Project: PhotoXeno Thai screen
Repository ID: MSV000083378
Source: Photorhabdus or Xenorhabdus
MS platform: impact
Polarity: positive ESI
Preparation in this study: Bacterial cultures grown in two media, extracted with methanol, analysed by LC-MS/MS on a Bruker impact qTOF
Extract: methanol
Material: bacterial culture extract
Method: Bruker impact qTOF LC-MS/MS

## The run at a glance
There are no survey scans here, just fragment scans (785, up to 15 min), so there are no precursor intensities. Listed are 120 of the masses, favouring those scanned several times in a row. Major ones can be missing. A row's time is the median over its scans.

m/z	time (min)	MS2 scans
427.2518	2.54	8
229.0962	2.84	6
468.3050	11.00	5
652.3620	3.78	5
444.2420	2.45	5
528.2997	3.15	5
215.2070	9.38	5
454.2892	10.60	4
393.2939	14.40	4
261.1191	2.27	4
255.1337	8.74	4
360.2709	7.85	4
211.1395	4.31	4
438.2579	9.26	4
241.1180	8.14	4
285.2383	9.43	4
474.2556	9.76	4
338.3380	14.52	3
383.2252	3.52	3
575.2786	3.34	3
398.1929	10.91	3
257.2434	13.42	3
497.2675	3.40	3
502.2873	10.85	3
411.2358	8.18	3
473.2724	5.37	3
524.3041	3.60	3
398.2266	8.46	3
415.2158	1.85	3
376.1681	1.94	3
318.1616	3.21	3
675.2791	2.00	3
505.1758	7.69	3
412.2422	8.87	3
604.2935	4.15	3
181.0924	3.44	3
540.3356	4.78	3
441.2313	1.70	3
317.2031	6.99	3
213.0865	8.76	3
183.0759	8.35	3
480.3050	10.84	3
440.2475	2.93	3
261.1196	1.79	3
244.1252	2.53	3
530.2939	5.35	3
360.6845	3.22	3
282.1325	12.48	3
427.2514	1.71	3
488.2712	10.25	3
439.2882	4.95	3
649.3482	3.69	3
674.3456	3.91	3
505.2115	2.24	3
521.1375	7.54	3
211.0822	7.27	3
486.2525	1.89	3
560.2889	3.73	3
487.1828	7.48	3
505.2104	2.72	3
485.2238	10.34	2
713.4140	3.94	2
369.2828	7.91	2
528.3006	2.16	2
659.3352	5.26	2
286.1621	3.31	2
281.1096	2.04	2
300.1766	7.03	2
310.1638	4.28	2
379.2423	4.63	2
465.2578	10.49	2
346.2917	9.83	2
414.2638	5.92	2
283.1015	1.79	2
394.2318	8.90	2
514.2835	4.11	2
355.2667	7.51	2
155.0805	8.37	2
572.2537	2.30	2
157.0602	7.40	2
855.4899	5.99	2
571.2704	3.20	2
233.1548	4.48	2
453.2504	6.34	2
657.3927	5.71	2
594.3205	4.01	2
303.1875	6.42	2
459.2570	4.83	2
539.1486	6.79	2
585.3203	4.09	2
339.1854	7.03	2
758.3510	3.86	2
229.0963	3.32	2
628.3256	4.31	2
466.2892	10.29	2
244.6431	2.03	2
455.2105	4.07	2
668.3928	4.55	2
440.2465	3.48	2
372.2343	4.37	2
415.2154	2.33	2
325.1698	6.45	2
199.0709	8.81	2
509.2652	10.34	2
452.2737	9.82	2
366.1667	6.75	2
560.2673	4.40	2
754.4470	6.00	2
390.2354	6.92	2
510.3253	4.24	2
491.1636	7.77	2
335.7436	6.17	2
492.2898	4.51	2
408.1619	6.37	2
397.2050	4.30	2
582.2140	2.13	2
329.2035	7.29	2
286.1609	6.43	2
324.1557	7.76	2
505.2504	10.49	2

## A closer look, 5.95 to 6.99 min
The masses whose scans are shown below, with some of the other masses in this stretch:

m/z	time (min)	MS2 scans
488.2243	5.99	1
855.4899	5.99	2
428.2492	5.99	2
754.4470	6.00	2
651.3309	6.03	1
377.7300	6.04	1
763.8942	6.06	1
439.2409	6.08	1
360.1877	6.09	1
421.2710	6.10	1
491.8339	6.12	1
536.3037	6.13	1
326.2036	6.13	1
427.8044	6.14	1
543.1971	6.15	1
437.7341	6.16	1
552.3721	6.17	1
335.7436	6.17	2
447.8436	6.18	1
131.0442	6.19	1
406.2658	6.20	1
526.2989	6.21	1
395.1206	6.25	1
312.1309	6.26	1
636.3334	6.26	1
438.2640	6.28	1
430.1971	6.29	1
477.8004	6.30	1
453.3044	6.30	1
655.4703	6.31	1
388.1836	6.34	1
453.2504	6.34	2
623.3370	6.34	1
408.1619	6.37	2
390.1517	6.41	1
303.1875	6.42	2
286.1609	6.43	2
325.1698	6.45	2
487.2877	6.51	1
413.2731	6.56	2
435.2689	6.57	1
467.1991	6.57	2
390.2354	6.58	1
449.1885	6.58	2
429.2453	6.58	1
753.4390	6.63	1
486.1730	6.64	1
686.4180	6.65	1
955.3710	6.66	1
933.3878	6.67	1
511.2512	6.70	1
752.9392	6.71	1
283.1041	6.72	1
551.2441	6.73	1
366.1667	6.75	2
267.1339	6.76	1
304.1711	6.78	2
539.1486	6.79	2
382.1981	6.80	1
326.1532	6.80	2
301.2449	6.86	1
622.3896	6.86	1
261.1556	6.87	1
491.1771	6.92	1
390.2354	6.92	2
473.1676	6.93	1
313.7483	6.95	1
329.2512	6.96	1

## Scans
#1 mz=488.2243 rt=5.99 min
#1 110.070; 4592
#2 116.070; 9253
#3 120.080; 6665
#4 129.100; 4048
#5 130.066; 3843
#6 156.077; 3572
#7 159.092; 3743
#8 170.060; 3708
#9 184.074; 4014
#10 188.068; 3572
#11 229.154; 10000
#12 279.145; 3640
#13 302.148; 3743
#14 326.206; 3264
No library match. No formula scored well. Low-mass fragments fit 116.070 C5H10NO2+.

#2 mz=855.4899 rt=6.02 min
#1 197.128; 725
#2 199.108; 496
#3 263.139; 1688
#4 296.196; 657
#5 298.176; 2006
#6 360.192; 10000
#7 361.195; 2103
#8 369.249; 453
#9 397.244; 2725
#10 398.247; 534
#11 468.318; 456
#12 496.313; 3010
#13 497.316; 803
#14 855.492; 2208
Tentatively CC(C)C(NC(=O)C(NC(=O)C1CCCN1C(=O)C(N)C(C)O)C(C)C)C(=O)NC(C(=O)N1CCCC1C(=O)N1CCCC1C(=O)NC(Cc1ccccc1)C(=O)O)C(C)C or a related isomer (C43H66N8O10, [M+H]+). Confidence 0.61. Likely class: Polypeptides.
Annotated peaks: 197.128 = C10H17N2O2+; 199.108 = C9H15N2O3+; 855.492 = C43H67N8O10+ (precursor)

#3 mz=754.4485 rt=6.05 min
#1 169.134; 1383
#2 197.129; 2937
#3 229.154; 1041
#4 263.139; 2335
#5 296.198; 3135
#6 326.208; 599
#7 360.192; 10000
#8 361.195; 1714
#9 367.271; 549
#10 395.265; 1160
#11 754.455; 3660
Likely formula C39H59N7O8 ([M+H]+, ion C39H60N7O8+). Confidence 0.88. Likely class: Polypeptides.
Candidates for C39H59N7O8 [M+H]+, with the chance of each: CC(C)C(N)C(=O)N1CCCC1C(=O)NC(C(=O)NC(C(=O)N1CCCC1C(=O)N1CCCC1C(=O)NC(Cc1ccccc1)C(=O)O)C(C)C)C(C)C (in silico), p=0.12; something else, p=0.88
Annotated peaks: 169.134 = C9H17N2O+; 197.129 = C10H17N2O2+; 229.154 = C11H21N2O3+

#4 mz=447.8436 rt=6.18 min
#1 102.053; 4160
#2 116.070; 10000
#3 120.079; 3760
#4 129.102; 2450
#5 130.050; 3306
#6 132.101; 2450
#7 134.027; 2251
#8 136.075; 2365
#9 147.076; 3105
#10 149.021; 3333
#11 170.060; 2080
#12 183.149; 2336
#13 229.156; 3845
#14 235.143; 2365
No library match. No formula scored well. Low-mass fragments fit 116.070 C5H10NO2+, 102.053 C4H8NO2+.

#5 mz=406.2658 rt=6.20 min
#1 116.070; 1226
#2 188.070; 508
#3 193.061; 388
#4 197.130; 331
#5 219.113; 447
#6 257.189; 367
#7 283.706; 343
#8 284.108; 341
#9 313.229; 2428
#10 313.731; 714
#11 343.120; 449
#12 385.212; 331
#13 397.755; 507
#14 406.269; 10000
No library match. No formula scored well. Low-mass fragments fit 116.070 C5H10NO2+.

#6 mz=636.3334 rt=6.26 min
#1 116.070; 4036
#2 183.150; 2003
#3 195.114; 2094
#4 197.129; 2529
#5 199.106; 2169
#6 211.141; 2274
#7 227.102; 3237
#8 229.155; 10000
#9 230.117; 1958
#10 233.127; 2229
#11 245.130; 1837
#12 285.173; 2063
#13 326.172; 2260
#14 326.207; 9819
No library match. No formula scored well. Low-mass fragments fit 116.070 C5H10NO2+.

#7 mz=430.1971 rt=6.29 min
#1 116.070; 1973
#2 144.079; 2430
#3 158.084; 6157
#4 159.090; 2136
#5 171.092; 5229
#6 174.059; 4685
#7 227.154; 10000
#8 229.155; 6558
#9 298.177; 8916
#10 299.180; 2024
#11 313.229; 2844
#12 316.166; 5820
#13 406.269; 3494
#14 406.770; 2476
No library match. Formula candidates: C19H32N3O6S+, score 0.08. Low-mass fragments fit 116.070 C5H10NO2+.

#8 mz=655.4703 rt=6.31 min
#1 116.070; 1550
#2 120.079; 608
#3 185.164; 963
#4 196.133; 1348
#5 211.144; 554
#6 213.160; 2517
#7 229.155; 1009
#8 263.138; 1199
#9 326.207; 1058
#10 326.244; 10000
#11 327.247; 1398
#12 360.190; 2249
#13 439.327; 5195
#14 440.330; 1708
Likely formula C33H62N6O7 ([M+H]+, ion C33H63N6O7+). Confidence 0.84.
Annotated peaks: 116.070 = C5H10NO2+; 185.164 = C10H21N2O+; 196.133 = C11H18NO2+; 211.144 = C11H19N2O2+; 213.160 = C11H21N2O2+; 229.155 = C11H21N2O3+; 439.327 = C23H43N4O4+

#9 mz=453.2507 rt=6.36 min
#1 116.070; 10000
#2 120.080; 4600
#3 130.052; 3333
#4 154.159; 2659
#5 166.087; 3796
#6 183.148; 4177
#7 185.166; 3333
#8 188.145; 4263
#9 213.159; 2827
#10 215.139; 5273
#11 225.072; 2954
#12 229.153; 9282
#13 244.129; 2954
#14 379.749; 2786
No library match. No formula scored well. Low-mass fragments fit 154.159 C10H20N+, 116.070 C5H10NO2+.

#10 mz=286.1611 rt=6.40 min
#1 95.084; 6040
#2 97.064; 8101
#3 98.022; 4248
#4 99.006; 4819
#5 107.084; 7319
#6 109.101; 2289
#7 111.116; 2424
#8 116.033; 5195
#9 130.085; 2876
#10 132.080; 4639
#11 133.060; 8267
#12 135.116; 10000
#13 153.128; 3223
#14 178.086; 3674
Ion formula probably C14H24NO5+. This ion alone may not settle the call. Confidence 0.68.
Annotated peaks: 95.084 = C7H11+ loss of C7H13NO5; 97.064 = C6H9O+ loss of C8H15NO4; 98.022 = C4H4NO2+ loss of C10H20O3; 99.006 = C4H3O3+ loss of C10H21NO2; 107.084 = C8H11+ loss of C6H13NO5; 109.101 = C8H13+ loss of C6H11NO5; 111.116 = C8H15+ loss of C6H9NO5; 116.033 = C4H6NO3+ loss of C10H18O2; 130.085 = C6H12NO2+ loss of C8H12O3; 132.080 = C9H10N+; 135.116 = C10H15+ loss of C4H9NO5; 153.128 = C10H17O+ loss of C4H7NO4

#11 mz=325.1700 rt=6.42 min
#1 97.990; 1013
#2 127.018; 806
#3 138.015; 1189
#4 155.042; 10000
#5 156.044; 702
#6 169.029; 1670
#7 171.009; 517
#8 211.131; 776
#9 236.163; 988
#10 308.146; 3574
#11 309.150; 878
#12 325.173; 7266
Likely formula C14H26N2O5 ([M+Na]+, ion C14H26N2NaO5+). Confidence 0.88. Likely class: Carboxylic acids and derivatives. This scan alone may not settle the call.
Candidates for C14H26N2O5 [M+Na]+, with the chance of each: 3-hydroxydecanoyl asparagine, CCCCCCCC(O)CC(=O)NC(CC(N)=O)C(=O)O (in silico), p=0.10; something else, p=0.90
Annotated peaks: 138.015 = C4H5NNaO3+ loss of C10H21NO2; 155.042 = C4H8N2NaO3+ loss of C10H18O2; 308.146 = C14H23NNaO5+ loss of NH3; 325.173 = C14H26N2NaO5+ (precursor)

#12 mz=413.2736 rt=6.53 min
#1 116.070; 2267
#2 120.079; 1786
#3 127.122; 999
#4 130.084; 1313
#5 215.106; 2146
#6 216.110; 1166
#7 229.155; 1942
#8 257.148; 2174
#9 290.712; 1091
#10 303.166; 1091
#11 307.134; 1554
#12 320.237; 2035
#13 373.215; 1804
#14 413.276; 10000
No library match. No formula scored well. Low-mass fragments fit 127.122 C7H15N2+, 116.070 C5H10NO2+.

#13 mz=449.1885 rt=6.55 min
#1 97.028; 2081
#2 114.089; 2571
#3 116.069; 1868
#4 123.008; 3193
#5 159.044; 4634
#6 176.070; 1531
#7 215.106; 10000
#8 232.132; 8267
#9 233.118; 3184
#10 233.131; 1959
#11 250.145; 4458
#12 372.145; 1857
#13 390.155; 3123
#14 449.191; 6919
Tentatively CC(=O)NC1CC(=O)OC1C(O)C(=O)NC(CC(C)C)C1Cc2cccc(O)c2C(=O)O1 or a related isomer (C22H28N2O8, [M+H]+). Confidence 0.51.
Candidates for C22H28N2O8 [M+H]+, with the chance of each: CC(=O)NC1CC(=O)OC1C(O)C(=O)NC(CC(C)C)C1Cc2cccc(O)c2C(=O)O1, p=0.42; something else, p=0.58
Annotated peaks: 97.028 = C5H5O2+; 114.089 = C6H12NO+; 116.069 = C5H10NO2+; 159.044 = C10H7O2+; 176.070 = C10H10NO2+; 215.106 = C14H15O2+; 232.132 = C14H18NO2+; 233.118 = C14H17O3+; 233.131 = C18H17+; 372.145 = C20H22NO6+ loss of C2H7NO2; 390.155 = C20H24NO7+ loss of C2H5NO; 449.191 = C22H29N2O8+ (precursor)

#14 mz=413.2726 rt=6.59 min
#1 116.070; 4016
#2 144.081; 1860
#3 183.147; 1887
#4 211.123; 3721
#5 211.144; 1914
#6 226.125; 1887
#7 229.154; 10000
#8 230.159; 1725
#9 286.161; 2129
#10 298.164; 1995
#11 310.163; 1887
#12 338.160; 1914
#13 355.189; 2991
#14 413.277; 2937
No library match. No formula scored well. Low-mass fragments fit 116.070 C5H10NO2+.

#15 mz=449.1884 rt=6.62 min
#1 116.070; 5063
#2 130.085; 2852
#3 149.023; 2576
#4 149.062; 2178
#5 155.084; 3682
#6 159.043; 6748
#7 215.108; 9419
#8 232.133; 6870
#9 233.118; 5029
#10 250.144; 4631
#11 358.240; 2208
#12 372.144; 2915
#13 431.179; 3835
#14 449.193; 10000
Ion formula probably C22H29N2O8+. Confidence 0.58.
Candidates for C22H28N2O8 [M+H]+, with the chance of each: CC(=O)NC1CC(=O)OC1C(O)C(=O)NC(CC(C)C)C1Cc2cccc(O)c2C(=O)O1, p=0.21; something else, p=0.79
Annotated peaks: 116.070 = C5H10NO2+; 130.085 = C6H12NO2+; 149.023 = C8H5O3+; 155.084 = C12H11+; 159.043 = C10H7O2+; 215.108 = C14H15O2+; 232.133 = C14H18NO2+; 233.118 = C14H17O3+; 250.144 = C14H20NO3+ loss of C8H9NO5; 372.144 = C20H22NO6+ loss of C2H7NO2; 431.179 = C22H27N2O7+ loss of H2O; 449.193 = C22H29N2O8+ (precursor)

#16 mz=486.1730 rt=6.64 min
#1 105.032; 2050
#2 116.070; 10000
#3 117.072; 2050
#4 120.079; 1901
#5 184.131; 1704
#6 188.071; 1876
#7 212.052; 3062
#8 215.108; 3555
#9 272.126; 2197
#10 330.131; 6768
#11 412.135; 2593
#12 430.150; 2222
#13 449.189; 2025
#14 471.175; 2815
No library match. No formula scored well. Low-mass fragments fit 116.070 C5H10NO2+.

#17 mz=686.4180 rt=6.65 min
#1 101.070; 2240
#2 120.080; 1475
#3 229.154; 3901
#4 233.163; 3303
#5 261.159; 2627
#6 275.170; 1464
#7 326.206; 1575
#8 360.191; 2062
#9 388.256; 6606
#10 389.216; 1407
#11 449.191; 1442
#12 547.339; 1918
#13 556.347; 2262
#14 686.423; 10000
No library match. No formula scored well. Low-mass fragments fit 101.070 C4H9N2O+.

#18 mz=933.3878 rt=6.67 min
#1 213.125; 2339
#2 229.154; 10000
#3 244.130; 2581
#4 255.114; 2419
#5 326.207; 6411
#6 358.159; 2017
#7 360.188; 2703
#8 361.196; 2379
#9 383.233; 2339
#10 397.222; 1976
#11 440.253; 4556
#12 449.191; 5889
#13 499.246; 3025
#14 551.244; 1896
Ion formula probably C44H61N4O18+. This scan alone may not settle the call. Confidence 0.87.
Annotated peaks: 229.154 = C11H21N2O3+

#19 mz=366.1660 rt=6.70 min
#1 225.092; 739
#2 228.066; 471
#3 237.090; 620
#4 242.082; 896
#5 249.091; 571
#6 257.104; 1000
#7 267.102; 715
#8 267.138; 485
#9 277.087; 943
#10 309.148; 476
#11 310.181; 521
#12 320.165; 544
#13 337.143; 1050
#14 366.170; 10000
Ion formula probably C22H24NO4+. This scan alone may not settle the call. Confidence 0.74.
Annotated peaks: 225.092 = C15H13O2+ loss of C7H11NO2; 228.066 = C13H10NO3+ loss of C9H14O; 237.090 = C16H13O2+ loss of C6H11NO2; 242.082 = C14H12NO3+ loss of C8H12O; 249.091 = C17H13O2+ loss of C5H11NO2; 267.102 = C17H15O3+ loss of C5H9NO; 267.138 = C18H19O2+ loss of C4H5NO2; 309.148 = C20H21O3+ loss of C2H3NO; 310.181 = C20H24NO2+ loss of C2O2; 320.165 = C21H22NO2+ loss of CH2O2; 337.143 = C21H21O4+ loss of CH3N; 366.170 = C22H24NO4+ (precursor)

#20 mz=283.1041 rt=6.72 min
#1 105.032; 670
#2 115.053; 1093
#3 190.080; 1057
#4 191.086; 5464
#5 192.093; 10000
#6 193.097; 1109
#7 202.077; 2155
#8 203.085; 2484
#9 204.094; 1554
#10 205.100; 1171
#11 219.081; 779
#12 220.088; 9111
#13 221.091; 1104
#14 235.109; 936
Probably not a sample metabolite as such: calcium adduct ion, CaC13H23O2S+. Confidence 0.59.

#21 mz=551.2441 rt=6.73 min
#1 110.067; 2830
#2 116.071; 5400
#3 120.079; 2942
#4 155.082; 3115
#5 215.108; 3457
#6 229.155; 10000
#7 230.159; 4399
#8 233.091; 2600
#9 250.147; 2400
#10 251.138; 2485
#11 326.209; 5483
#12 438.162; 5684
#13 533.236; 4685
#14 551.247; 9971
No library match. Formula candidates: C27H36N4NaO7+, score 0.11. Precursor loses H2O to 533.236. Low-mass fragments fit 116.071 C5H10NO2+.

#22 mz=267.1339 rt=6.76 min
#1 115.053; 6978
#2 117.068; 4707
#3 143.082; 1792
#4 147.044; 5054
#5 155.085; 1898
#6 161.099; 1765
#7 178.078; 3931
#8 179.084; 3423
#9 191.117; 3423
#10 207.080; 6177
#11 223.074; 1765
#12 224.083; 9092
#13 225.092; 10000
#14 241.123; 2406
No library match. Formula candidates: C18H19O2+, score 0.42.

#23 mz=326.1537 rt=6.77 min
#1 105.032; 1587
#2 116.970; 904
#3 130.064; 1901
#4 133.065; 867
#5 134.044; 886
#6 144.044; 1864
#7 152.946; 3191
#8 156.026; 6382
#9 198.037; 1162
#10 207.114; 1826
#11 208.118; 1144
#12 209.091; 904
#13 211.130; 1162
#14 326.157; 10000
Likely formula C14H25NO6 ([M+Na]+, ion C14H25NNaO6+). Confidence 0.89. Likely class: Carboxylic acids and derivatives. This ion alone may not settle the call.
Annotated peaks: 133.065 = C9H9O+; 134.044 = C4H8NO4+ loss of C10H17NaO2; 144.044 = C9H6NO+; 156.026 = C4H7NNaO4+ loss of C10H18O2; 198.037 = C6H9NNaO5+ loss of C8H16O; 208.118 = C8H18NO5+ loss of C6H7NaO; 326.157 = C14H25NNaO6+ (precursor)

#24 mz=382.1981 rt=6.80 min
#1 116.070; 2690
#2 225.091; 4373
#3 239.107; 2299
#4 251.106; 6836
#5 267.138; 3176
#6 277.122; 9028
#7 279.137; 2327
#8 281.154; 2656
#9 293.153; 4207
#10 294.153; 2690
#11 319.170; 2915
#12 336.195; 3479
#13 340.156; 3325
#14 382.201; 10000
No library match. Formula candidates: C23H28NO4+, score 0.81; C20H32NO4S+, score 0.11. Assuming C23H28NO4+: fragments: 340.156 C20H22NO4+, 336.195 C22H26NO2+, 319.170 C22H23O2+, 293.153 C20H21O2+, 281.154 C19H21O2+, 279.137 C19H19O2+, 277.122 C19H17O2+, 267.138 C18H19O2+, 251.106 C17H15O2+, 239.107 C16H15O2+, 225.091 C15H13O2+, 116.070 C5H10NO2+. Precursor loses CH2O2 to 336.195.

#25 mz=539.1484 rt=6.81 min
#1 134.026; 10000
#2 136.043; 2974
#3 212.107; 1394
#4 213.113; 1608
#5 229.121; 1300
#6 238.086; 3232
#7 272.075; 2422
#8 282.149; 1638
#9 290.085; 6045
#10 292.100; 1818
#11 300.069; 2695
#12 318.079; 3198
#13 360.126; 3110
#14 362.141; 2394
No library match. No formula scored well.

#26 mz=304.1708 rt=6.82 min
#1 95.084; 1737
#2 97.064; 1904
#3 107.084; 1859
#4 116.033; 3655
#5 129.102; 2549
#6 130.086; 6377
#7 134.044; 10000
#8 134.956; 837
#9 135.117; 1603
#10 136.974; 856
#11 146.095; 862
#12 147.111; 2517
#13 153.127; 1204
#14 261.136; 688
Elutes with scan 23, and together they fit one molecule, C14H25NO6, as [M+Na]+ there and [M+H]+ here. Without that clue: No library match. No formula scored well. Low-mass fragments fit 135.117 C10H15+, 116.033 C4H6NO3+.

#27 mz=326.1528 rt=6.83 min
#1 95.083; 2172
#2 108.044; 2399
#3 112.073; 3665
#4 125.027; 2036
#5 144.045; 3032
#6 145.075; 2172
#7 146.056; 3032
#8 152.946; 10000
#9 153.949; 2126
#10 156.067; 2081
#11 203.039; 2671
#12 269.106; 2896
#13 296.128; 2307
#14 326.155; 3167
Ion formula probably C14H25NNaO6+. This ion alone may not settle the call.

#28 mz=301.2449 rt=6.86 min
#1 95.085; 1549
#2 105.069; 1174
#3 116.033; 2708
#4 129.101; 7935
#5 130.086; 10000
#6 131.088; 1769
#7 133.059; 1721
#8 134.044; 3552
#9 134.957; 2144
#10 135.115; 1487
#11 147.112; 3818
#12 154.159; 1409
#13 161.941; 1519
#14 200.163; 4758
Likely formula C16H32N2O3 ([M+H]+, ion C16H33N2O3+). Confidence 0.95. Likely class: Carboxylic acids and derivatives.
Annotated peaks: 95.085 = C7H11+; 105.069 = C8H9+; 116.033 = C4H6NO3+ loss of C12H27N; 129.101 = C6H13N2O+ loss of C10H20O2; 130.086 = C6H12NO2+ loss of C10H21NO; 133.059 = C4H9N2O3+ loss of C12H24; 135.115 = C10H15+; 147.112 = C6H15N2O2+ loss of C10H18O; 154.159 = C10H20N+ loss of C6H13NO3; 200.163 = C11H22NO2+ loss of C5H11NO

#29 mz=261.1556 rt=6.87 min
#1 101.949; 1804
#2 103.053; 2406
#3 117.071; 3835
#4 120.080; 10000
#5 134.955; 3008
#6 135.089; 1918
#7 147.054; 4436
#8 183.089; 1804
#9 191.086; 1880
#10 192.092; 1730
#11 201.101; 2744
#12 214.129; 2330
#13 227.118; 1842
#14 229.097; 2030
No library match. Formula candidates: C15H21N2O2+, score 0.13.

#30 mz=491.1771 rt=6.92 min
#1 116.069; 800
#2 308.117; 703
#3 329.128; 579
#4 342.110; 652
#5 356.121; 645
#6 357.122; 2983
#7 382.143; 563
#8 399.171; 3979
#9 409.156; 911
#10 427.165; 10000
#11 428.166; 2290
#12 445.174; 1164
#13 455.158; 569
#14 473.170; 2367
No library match. Formula candidates: C27H27N2O7+, score 0.61. If right, neutral C27H26N2O7, [M+H]+. Assuming C27H27N2O7+: fragments: 473.170 C27H25N2O6+, 455.158 C27H23N2O5+, 445.174 C26H25N2O5+, 427.165 C26H23N2O4+, 409.156 C26H21N2O3+, 399.171 C25H23N2O3+, 382.143 C25H20NO3+, 357.122 C22H17N2O3+, 342.110 C22H16NO3+, 116.069 C5H10NO2+. Precursor loses H2O to 473.170, CH2O2 to 445.174, CH2O2 + H2O to 427.165.

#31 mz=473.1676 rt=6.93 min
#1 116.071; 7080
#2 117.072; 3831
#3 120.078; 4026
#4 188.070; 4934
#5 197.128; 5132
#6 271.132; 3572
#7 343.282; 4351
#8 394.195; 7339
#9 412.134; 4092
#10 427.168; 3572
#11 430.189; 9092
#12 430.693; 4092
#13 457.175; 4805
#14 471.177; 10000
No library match. No formula scored well. Low-mass fragments fit 116.071 C5H10NO2+.

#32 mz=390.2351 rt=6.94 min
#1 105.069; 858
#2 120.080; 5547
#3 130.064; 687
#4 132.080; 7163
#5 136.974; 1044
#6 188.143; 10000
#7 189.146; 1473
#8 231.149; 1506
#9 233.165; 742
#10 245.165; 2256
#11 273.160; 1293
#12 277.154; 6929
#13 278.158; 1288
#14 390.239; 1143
Ion formula probably C21H32N3O4+. Confidence 0.78.
Annotated peaks: 105.069 = C8H9+; 130.064 = C9H8N+; 132.080 = C9H10N+; 188.143 = C13H18N+; 231.149 = C14H19N2O+ loss of C7H13NO3; 233.165 = C14H21N2O+ loss of C7H11NO3; 245.165 = C15H21N2O+ loss of C6H11NO3; 273.160 = C16H21N2O2+ loss of C5H11NO2; 390.239 = C21H32N3O4+ (precursor)

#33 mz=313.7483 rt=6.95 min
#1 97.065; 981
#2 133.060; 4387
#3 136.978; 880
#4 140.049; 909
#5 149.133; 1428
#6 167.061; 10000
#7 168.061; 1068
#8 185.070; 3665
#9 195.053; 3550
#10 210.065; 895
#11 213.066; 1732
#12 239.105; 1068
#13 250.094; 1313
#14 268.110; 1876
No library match. No formula scored well.

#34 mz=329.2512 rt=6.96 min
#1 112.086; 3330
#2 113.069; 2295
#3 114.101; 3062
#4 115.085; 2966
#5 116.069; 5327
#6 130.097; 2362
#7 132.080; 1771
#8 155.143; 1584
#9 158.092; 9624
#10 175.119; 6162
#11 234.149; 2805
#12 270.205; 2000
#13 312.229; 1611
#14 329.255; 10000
Tentatively C10:0 N-Acyl Arginine, CCCCCCCCCC(=O)NC(CCCNC(=N)N)C(=O)O or a related isomer (C16H32N4O3, [M+H]+). The candidate was generated in silico. Confidence 0.74. Likely class: Carboxylic acids and derivatives.
Annotated peaks: 112.086 = C5H10N3+; 113.069 = C5H9N2O+; 114.101 = C5H12N3+; 115.085 = C5H11N2O+; 116.069 = C5H10NO2+; 130.097 = C5H12N3O+ loss of C11H21NO2; 132.080 = C9H10N+; 155.143 = C10H19O+ loss of C6H14N4O2; 158.092 = C6H12N3O2+ loss of C10H21NO; 175.119 = C6H15N4O2+ loss of C10H18O; 270.205 = C15H28NO3+ loss of CH5N3; 312.229 = C16H30N3O3+ loss of NH3; 329.255 = C16H33N4O3+ (precursor)

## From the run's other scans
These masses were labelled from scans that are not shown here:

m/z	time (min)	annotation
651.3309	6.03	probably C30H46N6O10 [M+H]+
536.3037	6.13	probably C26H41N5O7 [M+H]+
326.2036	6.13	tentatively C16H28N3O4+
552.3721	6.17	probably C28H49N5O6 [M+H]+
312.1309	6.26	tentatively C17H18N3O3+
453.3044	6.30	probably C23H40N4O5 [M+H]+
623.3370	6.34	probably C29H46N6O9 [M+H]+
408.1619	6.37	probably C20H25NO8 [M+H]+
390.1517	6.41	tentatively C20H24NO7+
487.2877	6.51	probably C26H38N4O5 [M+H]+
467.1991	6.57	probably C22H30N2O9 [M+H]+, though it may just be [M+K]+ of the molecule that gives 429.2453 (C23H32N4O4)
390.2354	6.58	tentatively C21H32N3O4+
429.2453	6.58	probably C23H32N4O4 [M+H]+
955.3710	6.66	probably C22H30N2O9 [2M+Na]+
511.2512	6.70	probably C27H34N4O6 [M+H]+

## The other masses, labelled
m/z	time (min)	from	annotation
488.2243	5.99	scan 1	unknown
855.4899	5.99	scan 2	tentatively CC(C)C(NC(=O)C(NC(=O)C1CCCN1C(=O)C(N)C(C)O)C(C)C)C(=O)NC(C(=O)N1CCCC1C(=O)N1CCCC1C(=O)NC(Cc1ccccc1)C(=O)O)C(C)C or an isomer, C43H66N8O10 [M+H]+
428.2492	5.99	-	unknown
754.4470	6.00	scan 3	probably C39H59N7O8 [M+H]+
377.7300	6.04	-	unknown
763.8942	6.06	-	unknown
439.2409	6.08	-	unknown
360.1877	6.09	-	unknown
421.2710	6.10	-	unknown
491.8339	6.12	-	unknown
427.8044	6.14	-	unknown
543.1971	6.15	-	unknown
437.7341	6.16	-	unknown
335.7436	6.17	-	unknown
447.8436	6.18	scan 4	unknown
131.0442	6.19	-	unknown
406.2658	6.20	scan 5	unknown
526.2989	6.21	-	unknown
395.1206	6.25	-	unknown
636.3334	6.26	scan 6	unknown
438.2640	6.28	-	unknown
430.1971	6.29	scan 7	unknown
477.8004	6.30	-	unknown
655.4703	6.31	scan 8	probably C33H62N6O7 [M+H]+
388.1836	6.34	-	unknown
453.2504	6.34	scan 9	unknown
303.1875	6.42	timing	probably [M+H]+ of the molecule that gives 325.1698 (C14H26N2O5)
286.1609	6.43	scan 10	tentatively C14H24NO5+
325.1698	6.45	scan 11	probably C14H26N2O5 [M+Na]+
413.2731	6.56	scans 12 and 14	unknown
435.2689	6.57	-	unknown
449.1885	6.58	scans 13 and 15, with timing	tentatively CC(=O)NC1CC(=O)OC1C(O)C(=O)NC(CC(C)C)C1Cc2cccc(O)c2C(=O)O1 or an isomer, C22H28N2O8 [M+H]+, though it may just be [M+H-H2O]+ of the molecule that gives 955.3710 (C22H30N2O9)
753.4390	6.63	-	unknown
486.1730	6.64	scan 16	unknown
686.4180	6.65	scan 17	unknown
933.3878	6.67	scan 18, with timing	probably [2M+H]+ of the molecule that gives 955.3710 (C22H30N2O9)
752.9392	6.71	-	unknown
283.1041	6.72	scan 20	probably a calcium adduct ion
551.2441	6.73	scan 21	unknown
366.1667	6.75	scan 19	tentatively C22H24NO4+
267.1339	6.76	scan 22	unknown
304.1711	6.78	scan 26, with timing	probably [M+H]+ of the molecule that gives 326.1532 (C14H25NO6)
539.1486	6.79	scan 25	unknown
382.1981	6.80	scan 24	unknown
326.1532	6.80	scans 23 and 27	probably C14H25NO6 [M+Na]+
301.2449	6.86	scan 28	probably C16H32N2O3 [M+H]+
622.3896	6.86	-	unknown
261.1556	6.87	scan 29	unknown
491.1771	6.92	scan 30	unknown
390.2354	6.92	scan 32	tentatively C21H32N3O4+
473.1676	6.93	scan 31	unknown
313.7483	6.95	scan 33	unknown
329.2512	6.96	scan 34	tentatively C10:0 N-Acyl Arginine or an isomer, C16H32N4O3 [M+H]+

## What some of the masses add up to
- At 6.45 min, 2 masses probably come from one molecule, C14H26N2O5: 325.1698 [M+Na]+ and 303.1875 [M+H]+.
- At 6.66 min, 2 masses probably come from one molecule, C22H30N2O9: 955.3710 [2M+Na]+ and 933.3878 [2M+H]+.
- At 6.80 min, 2 masses probably come from one molecule, C14H25NO6: 326.1532 [M+Na]+ and 304.1711 [M+H]+.